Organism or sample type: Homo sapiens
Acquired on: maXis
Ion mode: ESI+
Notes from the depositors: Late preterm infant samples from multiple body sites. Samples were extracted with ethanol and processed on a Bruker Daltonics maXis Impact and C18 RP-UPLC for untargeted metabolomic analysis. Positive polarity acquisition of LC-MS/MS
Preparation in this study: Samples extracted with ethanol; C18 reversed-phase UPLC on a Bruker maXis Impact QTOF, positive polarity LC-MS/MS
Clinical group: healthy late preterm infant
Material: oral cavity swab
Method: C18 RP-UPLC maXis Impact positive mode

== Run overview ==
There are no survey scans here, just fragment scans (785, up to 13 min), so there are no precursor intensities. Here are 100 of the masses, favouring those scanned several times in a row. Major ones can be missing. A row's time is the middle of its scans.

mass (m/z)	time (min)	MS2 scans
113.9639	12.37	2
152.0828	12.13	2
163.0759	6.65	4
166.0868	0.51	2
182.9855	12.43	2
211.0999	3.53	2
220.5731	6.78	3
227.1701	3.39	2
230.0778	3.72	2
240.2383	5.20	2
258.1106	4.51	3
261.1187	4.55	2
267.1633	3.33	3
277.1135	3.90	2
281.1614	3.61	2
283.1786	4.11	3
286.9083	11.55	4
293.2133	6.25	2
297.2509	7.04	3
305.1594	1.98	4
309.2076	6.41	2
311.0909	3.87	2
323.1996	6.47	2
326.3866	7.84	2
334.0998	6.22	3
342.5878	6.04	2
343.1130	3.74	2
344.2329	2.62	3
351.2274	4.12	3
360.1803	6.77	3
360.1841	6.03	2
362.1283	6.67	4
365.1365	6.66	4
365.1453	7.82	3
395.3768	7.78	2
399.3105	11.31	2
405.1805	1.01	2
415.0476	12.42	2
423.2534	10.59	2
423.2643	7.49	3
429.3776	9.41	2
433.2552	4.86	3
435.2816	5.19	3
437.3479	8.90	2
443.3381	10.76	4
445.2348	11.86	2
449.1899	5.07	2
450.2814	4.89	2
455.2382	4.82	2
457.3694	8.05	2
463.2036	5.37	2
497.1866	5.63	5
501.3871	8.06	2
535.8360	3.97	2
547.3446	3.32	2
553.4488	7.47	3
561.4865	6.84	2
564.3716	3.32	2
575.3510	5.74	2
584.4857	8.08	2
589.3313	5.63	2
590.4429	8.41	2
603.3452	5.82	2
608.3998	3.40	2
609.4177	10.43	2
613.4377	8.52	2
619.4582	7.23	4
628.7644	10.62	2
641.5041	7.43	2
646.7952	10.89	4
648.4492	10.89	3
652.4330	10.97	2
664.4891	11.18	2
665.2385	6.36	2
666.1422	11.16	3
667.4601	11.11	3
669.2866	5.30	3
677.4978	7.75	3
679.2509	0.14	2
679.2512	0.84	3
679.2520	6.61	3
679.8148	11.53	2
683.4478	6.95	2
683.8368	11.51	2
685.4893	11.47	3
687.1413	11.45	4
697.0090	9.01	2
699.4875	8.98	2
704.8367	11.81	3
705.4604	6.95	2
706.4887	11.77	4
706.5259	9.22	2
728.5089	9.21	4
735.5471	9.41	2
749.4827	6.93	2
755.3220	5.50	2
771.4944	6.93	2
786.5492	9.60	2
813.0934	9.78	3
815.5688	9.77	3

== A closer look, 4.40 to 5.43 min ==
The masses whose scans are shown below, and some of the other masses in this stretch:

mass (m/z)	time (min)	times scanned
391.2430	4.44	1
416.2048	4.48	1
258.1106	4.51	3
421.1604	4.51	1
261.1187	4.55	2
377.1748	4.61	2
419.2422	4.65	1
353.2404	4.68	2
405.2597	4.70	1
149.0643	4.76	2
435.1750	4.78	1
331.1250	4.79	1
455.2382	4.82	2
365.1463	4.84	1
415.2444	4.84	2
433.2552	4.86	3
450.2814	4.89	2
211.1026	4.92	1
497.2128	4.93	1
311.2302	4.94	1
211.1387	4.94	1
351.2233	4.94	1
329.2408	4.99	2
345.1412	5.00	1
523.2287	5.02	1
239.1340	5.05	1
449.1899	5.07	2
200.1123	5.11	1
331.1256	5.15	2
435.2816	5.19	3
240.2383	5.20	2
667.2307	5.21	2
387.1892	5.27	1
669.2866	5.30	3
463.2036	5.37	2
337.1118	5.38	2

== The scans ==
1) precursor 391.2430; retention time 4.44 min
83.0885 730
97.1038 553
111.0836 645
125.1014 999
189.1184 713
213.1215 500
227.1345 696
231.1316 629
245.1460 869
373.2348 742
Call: Tentative composition C21H36NaO5+. This ion alone may not settle the call. Much of the strong signal is not assigned to this ion.

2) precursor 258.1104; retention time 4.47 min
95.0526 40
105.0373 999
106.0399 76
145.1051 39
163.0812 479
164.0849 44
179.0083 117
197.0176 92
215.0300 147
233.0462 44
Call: Formula candidates: C13H15F3NO+ 0.10.

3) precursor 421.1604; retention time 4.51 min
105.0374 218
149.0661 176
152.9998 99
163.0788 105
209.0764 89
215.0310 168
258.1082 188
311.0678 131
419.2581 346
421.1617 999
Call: Tentative composition C23H26NaO6+. This ion alone may not settle the call.

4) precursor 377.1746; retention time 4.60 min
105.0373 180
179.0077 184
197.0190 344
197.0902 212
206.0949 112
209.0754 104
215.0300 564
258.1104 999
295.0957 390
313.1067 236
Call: Formula candidates: C16H29N2O6S+ 0.13.

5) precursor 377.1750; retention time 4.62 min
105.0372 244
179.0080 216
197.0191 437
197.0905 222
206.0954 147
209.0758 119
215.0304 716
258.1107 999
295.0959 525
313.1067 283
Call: Formula candidates: C16H29N2O6S+ 0.13.

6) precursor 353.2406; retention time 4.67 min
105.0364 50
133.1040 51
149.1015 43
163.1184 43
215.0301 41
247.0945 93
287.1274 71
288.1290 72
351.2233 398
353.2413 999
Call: Unknown.

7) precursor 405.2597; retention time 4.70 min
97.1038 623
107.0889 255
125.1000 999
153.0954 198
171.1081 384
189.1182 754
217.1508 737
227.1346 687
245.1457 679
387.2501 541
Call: Precursor loses H2O to 387.2501.

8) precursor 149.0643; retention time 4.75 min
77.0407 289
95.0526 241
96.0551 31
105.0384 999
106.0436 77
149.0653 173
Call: Formula candidates: C6H13O2S+ 0.14.

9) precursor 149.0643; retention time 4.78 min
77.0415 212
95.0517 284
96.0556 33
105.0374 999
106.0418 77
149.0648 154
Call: Formula candidates: C6H13O2S+ 0.19.

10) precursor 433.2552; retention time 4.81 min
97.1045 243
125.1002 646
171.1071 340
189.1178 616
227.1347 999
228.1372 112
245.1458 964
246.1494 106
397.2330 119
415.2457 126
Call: Precursor loses H2O to 415.2457, 2 H2O to 397.2330.

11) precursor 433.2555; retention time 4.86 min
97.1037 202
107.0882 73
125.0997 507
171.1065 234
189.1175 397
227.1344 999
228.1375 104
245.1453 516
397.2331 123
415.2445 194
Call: Precursor loses H2O to 415.2445, 2 H2O to 397.2331.

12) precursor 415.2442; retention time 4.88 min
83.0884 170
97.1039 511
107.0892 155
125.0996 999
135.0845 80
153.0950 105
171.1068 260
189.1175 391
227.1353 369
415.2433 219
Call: Tentative composition C23H36NaO5+. This ion alone may not settle the call. Much of the strong signal is not assigned to this ion.

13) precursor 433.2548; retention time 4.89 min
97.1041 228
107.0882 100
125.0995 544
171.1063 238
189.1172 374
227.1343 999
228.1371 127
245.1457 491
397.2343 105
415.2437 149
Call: Precursor loses H2O to 415.2437, 2 H2O to 397.2343.

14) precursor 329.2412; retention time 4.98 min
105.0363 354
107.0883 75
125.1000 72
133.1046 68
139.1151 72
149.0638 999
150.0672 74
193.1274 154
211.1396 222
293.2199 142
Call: Tentative composition C17H33N2O4+. This spectrum alone may not be enough to confirm it. Much of the strong signal is not assigned to this ion.

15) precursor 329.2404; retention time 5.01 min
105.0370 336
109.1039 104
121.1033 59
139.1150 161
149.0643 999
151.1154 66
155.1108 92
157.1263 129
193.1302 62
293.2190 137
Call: Precursor loses 2 H2O to 293.2190. Small ions: 121.1033 C9H13+.

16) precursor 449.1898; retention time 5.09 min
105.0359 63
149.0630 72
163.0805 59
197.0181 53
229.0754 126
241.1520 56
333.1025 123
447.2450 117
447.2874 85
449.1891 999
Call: No annotation.

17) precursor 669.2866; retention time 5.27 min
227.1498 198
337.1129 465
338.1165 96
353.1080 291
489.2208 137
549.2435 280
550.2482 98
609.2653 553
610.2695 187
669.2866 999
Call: Precursor loses C2H4O2 to 609.2653, C6H12O6 to 489.2208.

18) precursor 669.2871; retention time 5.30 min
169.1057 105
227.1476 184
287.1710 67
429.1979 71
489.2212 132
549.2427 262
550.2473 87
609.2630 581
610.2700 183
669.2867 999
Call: Precursor loses C2H4O2 to 609.2630, C6H12O6 to 489.2212.

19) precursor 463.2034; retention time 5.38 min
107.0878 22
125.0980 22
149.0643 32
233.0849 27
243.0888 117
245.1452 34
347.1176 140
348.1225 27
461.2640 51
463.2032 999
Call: Small ions: 125.0980 C8H13O+.

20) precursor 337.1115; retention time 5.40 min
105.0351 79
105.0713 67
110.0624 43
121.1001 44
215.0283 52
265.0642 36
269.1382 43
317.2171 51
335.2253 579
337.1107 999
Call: Tentative composition C20H17O5+. Possibly formed in the source.

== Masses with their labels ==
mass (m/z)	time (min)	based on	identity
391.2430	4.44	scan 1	tentatively C21H36NaO5+ (the spectrum may be mixed)
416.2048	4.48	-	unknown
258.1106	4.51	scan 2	unknown
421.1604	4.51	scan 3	tentatively C23H26NaO6+
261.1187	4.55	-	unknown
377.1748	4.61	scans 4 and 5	unknown
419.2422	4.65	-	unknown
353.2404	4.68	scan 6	unknown
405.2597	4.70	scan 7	unknown
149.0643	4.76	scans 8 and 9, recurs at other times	unknown (perhaps background, or a peak's tail)
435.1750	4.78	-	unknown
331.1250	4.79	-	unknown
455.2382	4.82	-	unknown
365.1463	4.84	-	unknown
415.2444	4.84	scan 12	tentatively C23H36NaO5+ (the spectrum may be mixed)
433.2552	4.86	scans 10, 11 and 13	unknown
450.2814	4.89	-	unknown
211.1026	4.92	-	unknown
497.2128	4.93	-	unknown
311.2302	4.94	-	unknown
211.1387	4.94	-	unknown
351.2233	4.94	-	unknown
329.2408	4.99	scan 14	tentatively C17H33N2O4+ (the spectrum may be mixed)
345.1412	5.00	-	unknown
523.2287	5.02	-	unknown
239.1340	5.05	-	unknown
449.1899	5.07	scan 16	unknown
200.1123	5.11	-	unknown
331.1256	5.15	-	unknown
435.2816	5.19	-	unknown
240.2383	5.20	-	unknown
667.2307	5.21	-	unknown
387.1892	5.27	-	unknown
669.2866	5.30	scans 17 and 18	unknown
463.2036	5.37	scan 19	unknown
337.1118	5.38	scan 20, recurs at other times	tentatively C20H17O5+ (perhaps background, or a peak's tail)